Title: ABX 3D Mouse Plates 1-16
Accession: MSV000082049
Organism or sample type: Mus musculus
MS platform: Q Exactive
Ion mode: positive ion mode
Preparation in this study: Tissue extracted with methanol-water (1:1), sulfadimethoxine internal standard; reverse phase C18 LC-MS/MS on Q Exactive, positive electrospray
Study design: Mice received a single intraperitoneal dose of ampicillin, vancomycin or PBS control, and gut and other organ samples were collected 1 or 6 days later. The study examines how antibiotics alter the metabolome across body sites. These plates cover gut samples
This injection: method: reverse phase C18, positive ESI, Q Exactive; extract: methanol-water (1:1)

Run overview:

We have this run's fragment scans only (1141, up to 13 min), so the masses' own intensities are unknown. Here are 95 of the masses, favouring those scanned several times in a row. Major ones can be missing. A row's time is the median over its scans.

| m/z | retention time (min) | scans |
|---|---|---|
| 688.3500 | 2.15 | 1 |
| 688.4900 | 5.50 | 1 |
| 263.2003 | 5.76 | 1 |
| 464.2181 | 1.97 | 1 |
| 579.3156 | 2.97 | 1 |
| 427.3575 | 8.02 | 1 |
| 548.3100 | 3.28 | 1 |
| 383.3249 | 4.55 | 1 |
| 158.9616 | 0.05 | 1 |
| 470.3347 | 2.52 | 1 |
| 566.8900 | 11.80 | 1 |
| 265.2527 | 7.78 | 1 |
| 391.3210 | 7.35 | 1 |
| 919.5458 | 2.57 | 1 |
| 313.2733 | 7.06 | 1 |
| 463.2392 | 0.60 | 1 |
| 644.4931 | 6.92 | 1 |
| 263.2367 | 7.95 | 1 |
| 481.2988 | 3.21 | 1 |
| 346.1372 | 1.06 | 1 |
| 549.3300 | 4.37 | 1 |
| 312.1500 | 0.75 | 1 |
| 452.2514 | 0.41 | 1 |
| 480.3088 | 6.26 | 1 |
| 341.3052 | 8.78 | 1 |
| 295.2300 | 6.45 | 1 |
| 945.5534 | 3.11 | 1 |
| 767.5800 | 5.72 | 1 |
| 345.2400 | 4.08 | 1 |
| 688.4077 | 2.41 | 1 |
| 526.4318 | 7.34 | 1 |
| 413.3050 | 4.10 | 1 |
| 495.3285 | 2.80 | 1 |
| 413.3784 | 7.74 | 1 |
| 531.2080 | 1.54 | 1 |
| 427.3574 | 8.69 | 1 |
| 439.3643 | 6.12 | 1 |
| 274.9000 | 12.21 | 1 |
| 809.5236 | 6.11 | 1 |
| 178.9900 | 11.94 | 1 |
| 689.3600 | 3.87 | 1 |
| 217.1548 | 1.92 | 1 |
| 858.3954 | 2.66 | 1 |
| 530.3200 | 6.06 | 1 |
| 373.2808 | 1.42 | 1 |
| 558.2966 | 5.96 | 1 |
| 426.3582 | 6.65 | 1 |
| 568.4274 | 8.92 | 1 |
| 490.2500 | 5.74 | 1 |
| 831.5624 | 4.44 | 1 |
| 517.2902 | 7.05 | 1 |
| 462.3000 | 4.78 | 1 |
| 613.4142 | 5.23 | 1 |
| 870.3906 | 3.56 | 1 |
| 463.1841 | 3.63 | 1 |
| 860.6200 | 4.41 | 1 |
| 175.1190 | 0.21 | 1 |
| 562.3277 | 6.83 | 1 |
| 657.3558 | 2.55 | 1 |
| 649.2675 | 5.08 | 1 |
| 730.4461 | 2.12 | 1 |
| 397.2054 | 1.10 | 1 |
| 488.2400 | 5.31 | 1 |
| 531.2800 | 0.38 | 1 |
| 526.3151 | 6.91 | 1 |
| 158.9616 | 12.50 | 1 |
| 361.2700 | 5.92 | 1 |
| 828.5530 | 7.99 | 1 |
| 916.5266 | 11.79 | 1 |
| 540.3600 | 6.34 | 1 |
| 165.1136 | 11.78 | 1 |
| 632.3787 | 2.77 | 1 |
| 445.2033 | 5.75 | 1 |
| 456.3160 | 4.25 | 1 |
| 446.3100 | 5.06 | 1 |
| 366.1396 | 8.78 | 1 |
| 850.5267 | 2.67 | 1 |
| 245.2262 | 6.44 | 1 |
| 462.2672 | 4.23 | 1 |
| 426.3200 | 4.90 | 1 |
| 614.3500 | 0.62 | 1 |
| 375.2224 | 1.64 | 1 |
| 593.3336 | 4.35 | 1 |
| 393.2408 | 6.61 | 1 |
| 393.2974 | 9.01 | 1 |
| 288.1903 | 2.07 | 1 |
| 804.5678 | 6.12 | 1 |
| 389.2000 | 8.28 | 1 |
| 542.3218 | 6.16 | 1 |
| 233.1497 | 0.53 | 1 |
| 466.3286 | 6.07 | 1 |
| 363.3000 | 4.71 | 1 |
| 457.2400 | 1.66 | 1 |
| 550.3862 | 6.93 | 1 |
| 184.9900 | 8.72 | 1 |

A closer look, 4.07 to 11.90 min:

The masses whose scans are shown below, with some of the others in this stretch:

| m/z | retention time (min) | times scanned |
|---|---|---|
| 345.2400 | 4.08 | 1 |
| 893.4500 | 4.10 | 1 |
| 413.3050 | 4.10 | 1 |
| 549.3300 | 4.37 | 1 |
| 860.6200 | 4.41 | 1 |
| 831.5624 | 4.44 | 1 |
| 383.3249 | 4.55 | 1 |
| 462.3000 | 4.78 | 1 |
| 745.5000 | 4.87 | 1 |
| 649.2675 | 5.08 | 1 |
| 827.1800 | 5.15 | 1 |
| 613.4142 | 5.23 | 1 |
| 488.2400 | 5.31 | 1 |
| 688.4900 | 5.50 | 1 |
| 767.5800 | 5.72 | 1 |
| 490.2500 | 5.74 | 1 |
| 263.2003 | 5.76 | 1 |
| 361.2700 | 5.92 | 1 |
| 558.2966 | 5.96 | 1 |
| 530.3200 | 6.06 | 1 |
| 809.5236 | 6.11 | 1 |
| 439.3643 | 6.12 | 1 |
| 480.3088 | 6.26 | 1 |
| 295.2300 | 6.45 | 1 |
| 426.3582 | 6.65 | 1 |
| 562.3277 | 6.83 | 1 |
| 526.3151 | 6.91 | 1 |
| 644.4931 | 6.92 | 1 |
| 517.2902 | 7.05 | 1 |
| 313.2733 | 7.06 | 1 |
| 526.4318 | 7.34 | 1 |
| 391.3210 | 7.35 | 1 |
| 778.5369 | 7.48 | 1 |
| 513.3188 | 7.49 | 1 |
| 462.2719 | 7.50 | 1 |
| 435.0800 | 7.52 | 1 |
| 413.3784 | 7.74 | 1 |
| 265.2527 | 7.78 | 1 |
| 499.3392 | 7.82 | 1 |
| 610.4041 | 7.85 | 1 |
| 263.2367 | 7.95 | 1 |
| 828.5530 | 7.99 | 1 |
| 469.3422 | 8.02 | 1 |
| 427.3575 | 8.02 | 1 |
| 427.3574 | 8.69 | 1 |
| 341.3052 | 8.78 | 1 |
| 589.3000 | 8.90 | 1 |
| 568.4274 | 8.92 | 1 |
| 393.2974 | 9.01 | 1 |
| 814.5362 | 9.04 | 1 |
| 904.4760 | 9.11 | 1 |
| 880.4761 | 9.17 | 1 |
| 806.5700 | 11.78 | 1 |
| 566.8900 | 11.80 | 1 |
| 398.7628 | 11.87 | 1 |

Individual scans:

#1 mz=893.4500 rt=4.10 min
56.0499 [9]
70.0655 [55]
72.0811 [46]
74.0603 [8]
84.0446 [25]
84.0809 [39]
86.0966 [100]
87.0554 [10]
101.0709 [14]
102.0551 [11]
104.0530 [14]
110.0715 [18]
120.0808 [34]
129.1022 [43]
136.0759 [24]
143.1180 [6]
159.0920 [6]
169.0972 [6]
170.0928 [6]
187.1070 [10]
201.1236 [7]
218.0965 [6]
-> Low-mass fragments fit 169.0972 C8H13N2O2+, 159.0920 C10H11N2+, 143.1180 C7H15N2O+, 136.0759 C8H10NO+, 129.1022 C6H13N2O+, 120.0808 C8H10N+, 110.0715 C5H8N3+, 102.0551 C4H8NO2+, 101.0709 C4H9N2O+, 87.0554 C3H7N2O+, 86.0966 C5H12N+, 84.0809 C5H10N+, 84.0446 C4H6NO+, 74.0603 C3H8NO+, 72.0811 C4H10N+, 70.0655 C4H8N+, 56.0499 C3H6N+. Possible markers: 136.0759 (tyrosine immonium), 120.0808 (phenylalanine immonium), 110.0715 (histidine immonium). No formula scored well. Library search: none.

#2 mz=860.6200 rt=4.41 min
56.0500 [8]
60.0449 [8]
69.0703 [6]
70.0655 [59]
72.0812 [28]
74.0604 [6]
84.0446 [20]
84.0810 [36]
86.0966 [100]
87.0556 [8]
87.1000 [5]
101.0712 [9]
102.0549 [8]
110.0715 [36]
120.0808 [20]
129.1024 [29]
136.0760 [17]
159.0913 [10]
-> Low-mass fragments fit 159.0913 C10H11N2+, 136.0760 C8H10NO+, 129.1024 C6H13N2O+, 120.0808 C8H10N+, 110.0715 C5H8N3+, 102.0549 C4H8NO2+, 101.0712 C4H9N2O+, 87.0556 C3H7N2O+, 86.0966 C5H12N+, 84.0810 C5H10N+, 84.0446 C4H6NO+, 74.0604 C3H8NO+, 72.0812 C4H10N+, 70.0655 C4H8N+, 69.0703 C5H9+, 60.0449 C2H6NO+, 56.0500 C3H6N+. Possible markers: 136.0760 (tyrosine immonium), 120.0808 (phenylalanine immonium), 110.0715 (histidine immonium). No formula scored well. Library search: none.

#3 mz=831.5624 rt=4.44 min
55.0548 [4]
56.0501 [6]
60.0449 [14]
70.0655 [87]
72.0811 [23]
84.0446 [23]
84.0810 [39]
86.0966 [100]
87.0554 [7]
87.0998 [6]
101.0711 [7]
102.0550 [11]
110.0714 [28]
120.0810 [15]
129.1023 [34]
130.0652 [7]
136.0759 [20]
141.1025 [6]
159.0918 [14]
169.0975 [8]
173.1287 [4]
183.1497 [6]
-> Low-mass fragments fit 169.0975 C8H13N2O2+, 159.0918 C10H11N2+, 141.1025 C7H13N2O+, 136.0759 C8H10NO+, 130.0652 C9H8N+, 129.1023 C6H13N2O+, 120.0810 C8H10N+, 110.0714 C5H8N3+, 102.0550 C4H8NO2+, 101.0711 C4H9N2O+, 87.0554 C3H7N2O+, 86.0966 C5H12N+, 84.0810 C5H10N+, 84.0446 C4H6NO+, 72.0811 C4H10N+, 70.0655 C4H8N+, 60.0449 C2H6NO+, 56.0501 C3H6N+. Possible markers: 136.0759 (tyrosine immonium), 120.0810 (phenylalanine immonium), 110.0714 (histidine immonium). No formula scored well. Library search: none.

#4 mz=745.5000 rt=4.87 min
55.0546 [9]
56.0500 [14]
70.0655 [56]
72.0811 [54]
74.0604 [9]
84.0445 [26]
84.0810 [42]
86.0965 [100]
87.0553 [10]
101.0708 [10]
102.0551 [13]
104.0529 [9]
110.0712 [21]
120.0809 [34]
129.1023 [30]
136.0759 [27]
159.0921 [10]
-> Low-mass fragments fit 159.0921 C10H11N2+, 136.0759 C8H10NO+, 129.1023 C6H13N2O+, 120.0809 C8H10N+, 110.0712 C5H8N3+, 102.0551 C4H8NO2+, 101.0708 C4H9N2O+, 87.0553 C3H7N2O+, 86.0965 C5H12N+, 84.0810 C5H10N+, 84.0445 C4H6NO+, 74.0604 C3H8NO+, 72.0811 C4H10N+, 70.0655 C4H8N+, 56.0500 C3H6N+, 55.0546 C4H7+. Possible markers: 136.0759 (tyrosine immonium), 120.0809 (phenylalanine immonium), 110.0712 (histidine immonium). Tentative formulas, best first: C42H69N2O9+, score 0.24. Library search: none.

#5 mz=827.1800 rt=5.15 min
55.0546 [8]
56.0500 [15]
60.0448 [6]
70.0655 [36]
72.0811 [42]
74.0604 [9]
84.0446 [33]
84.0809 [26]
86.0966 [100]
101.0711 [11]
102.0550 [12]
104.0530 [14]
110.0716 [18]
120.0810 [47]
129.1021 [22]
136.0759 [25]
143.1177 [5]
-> Low-mass fragments fit 136.0759 C8H10NO+, 129.1021 C6H13N2O+, 120.0810 C8H10N+, 110.0716 C5H8N3+, 102.0550 C4H8NO2+, 101.0711 C4H9N2O+, 86.0966 C5H12N+, 84.0809 C5H10N+, 84.0446 C4H6NO+, 74.0604 C3H8NO+, 72.0811 C4H10N+, 70.0655 C4H8N+, 60.0448 C2H6NO+, 56.0500 C3H6N+, 55.0546 C4H7+. Possible markers: 136.0759 (tyrosine immonium), 120.0810 (phenylalanine immonium), 110.0716 (histidine immonium). No formula scored well. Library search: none.

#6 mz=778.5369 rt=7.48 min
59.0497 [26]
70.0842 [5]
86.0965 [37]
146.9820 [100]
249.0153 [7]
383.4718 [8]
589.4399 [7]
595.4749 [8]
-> A weak lead: PC 34:3, C42H78NO8P, [M+Na]+.
Peaks:
595.4749 C39H63O4+
589.4399 C36H62O4P+
146.9820 C2H5NaO4P+
86.0965 C5H12N+
59.0497 C3H7O+

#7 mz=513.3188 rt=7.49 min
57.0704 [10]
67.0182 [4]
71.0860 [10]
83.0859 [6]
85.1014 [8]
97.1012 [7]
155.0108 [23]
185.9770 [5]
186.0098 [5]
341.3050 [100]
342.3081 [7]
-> A weak lead: LPG 18:0, C24H49O9P, [M+H]+.
Peaks:
341.3050 C21H41O3+
155.0108 C3H8O5P+
97.1012 C7H13+
85.1014 C6H13+
83.0859 C6H11+
71.0860 C5H11+
67.0182 C4H3O+
57.0704 C4H9+

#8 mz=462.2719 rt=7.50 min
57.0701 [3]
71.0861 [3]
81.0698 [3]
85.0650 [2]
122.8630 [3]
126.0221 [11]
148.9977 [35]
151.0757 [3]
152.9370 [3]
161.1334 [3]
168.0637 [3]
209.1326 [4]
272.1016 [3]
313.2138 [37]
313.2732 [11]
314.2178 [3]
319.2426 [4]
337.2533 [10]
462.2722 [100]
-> Low-mass fragments fit 85.0650 C5H9O+, 81.0698 C6H9+, 71.0861 C5H11+, 57.0701 C4H9+. No formula scored well. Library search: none.

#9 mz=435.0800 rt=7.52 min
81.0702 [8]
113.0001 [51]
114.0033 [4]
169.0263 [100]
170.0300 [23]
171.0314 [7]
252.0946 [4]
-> Low-mass fragments fit 81.0702 C6H9+. Tentative formulas, best first: C16H20ClN2O10+, score 0.10. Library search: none.

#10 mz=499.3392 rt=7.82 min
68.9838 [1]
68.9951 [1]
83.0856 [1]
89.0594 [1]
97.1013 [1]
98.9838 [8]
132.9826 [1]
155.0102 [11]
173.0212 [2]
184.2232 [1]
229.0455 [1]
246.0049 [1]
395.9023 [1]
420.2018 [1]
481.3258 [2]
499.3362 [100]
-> Low-mass fragments fit 97.1013 C7H13+, 89.0594 C4H9O2+, 83.0856 C6H11+. Tentative formulas, best first: C29H48NaO5+, score 0.36. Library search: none.

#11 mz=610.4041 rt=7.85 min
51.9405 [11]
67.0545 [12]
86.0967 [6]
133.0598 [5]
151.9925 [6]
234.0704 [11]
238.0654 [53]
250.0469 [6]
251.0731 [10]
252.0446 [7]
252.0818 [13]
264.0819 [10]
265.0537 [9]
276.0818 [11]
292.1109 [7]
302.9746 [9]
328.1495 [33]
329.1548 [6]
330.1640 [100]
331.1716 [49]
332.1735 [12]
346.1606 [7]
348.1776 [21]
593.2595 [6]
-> Low-mass fragments fit 86.0967 C5H12N+, 67.0545 C5H7+. No formula scored well. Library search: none.

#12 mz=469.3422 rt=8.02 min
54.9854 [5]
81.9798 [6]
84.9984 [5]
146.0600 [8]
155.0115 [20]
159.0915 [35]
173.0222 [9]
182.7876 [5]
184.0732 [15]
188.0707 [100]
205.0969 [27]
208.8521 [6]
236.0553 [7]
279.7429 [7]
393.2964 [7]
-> Likely formula C29H44N2O3 ([M+H]+, ion C29H45N2O3+). A better scan would help confirm this.
Peaks:
205.0969 C11H13N2O2+
188.0707 C11H10NO2+
159.0915 C10H11N2+
146.0600 C9H8NO+

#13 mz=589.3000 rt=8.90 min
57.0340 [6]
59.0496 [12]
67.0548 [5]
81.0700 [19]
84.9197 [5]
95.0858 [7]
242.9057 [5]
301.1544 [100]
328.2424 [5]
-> [M+H]+ of C33H40N4O6; best candidate, uncertain: CCC1=C(C)C(=Cc2[nH]c(Cc3[nH]c(C=C4NC(=O)C(C)=C4CC)c(C)c3CCC(=O)O)c(CCC(=O)O)c2C)NC1=O.
Peaks:
301.1544 C17H21N2O3+
95.0858 C7H11+
81.0700 C6H9+
67.0548 C5H7+
59.0496 C3H7O+
57.0340 C3H5O+

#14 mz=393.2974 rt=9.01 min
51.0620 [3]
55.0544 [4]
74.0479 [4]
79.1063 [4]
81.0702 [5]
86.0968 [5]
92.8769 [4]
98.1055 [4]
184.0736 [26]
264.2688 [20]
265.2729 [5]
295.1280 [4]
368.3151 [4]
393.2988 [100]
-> Low-mass fragments fit 86.0968 C5H12N+, 81.0702 C6H9+, 55.0544 C4H7+. No formula scored well. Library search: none.

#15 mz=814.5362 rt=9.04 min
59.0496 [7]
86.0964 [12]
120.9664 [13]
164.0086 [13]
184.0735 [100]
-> Ion formula probably C45H78NNaO8P+. Another ion of the same compound would help confirm this.
Peaks:
164.0086 C2H8NNaO4P+
86.0964 C5H12N+
59.0496 C3H7O+

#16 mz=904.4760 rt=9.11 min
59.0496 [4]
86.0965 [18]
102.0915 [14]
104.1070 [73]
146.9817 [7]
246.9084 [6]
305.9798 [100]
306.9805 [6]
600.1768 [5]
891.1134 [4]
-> Low-mass fragments fit 104.1070 C5H14NO+, 102.0915 C5H12NO+, 86.0965 C5H12N+. Possible markers: 104.1070 (choline), 86.0965 (leucine or isoleucine immonium). No formula scored well. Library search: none.

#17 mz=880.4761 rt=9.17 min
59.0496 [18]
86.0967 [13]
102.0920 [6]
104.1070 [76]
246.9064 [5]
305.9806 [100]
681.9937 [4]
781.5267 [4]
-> Low-mass fragments fit 104.1070 C5H14NO+, 102.0920 C5H12NO+, 86.0967 C5H12N+, 59.0496 C3H7O+. Possible markers: 104.1070 (choline). No formula scored well. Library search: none.

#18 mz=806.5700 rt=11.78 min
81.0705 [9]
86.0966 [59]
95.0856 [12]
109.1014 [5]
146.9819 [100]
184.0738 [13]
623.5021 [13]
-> Likely formula C44H82NO8P ([M+Na]+, ion C44H82NNaO8P+).
Peaks:
146.9819 C2H5NaO4P+
109.1014 C8H13+
95.0856 C7H11+
86.0966 C5H12N+
81.0705 C6H9+

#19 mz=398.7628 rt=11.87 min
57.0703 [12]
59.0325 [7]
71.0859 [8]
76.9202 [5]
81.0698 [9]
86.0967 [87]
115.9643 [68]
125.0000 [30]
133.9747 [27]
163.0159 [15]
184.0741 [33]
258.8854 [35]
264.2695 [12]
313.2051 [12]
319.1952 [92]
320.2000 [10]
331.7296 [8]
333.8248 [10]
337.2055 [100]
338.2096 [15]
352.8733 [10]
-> Low-mass fragments fit 86.0967 C5H12N+, 81.0698 C6H9+, 71.0859 C5H11+, 57.0703 C4H9+. No formula scored well. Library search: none.

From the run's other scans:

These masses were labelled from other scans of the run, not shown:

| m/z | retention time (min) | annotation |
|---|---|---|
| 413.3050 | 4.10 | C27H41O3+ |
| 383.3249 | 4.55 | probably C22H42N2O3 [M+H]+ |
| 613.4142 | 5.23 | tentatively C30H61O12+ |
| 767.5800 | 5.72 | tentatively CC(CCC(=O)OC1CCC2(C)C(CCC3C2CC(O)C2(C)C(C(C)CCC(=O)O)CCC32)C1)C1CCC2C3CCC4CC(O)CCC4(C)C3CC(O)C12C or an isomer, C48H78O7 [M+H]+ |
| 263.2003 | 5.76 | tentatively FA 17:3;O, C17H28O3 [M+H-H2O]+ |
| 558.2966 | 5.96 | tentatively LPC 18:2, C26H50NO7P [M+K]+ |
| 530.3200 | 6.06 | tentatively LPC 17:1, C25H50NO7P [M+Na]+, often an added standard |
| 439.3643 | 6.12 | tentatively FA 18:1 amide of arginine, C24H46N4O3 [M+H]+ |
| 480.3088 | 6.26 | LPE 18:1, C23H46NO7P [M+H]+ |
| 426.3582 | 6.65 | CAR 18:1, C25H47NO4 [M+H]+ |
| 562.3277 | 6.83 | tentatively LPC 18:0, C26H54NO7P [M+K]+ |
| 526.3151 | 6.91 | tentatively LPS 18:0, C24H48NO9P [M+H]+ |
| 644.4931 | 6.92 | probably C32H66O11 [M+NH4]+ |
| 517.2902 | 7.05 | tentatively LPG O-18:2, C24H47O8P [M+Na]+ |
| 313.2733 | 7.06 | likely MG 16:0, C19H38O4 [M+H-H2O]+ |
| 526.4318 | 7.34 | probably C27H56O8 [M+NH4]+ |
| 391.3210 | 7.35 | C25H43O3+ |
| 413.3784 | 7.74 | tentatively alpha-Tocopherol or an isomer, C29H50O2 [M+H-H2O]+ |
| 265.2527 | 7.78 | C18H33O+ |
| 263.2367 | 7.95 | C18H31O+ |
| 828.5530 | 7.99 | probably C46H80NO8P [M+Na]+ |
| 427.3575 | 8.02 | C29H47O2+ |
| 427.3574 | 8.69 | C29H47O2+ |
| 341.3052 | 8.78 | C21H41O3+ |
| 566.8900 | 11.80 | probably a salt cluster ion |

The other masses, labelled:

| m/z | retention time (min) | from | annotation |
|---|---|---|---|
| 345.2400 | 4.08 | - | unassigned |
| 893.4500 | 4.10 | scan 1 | unassigned |
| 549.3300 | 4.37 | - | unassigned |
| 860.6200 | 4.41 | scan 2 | unassigned |
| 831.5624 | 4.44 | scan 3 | unassigned |
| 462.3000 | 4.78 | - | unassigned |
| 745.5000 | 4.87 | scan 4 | unassigned |
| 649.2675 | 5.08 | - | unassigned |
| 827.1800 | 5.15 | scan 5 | unassigned |
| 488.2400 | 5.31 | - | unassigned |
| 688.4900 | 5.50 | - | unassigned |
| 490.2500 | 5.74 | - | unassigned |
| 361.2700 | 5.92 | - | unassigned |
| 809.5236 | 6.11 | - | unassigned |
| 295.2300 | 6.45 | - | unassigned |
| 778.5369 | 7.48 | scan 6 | tentatively PC 34:3, C42H78NO8P [M+Na]+ |
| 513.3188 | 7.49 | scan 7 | tentatively LPG 18:0, C24H49O9P [M+H]+ |
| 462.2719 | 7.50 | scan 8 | unassigned |
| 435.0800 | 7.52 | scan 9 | unassigned |
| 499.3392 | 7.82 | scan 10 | unassigned |
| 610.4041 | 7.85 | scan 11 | unassigned |
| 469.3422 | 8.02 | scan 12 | probably C29H44N2O3 [M+H]+ |
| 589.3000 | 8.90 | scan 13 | tentatively CCC1=C(C)C(=Cc2[nH]c(Cc3[nH]c(C=C4NC(=O)C(C)=C4CC)c(C)c3CCC(=O)O)c(CCC(=O)O)c2C)NC1=O, C33H40N4O6 [M+H]+ |
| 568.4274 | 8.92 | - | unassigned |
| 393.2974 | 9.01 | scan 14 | unassigned |
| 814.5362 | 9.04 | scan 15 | tentatively C45H78NNaO8P+ |
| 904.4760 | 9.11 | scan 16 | unassigned |
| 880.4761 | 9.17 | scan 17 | unassigned |
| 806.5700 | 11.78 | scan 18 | probably C44H82NO8P [M+Na]+ |
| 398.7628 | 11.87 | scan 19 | unassigned |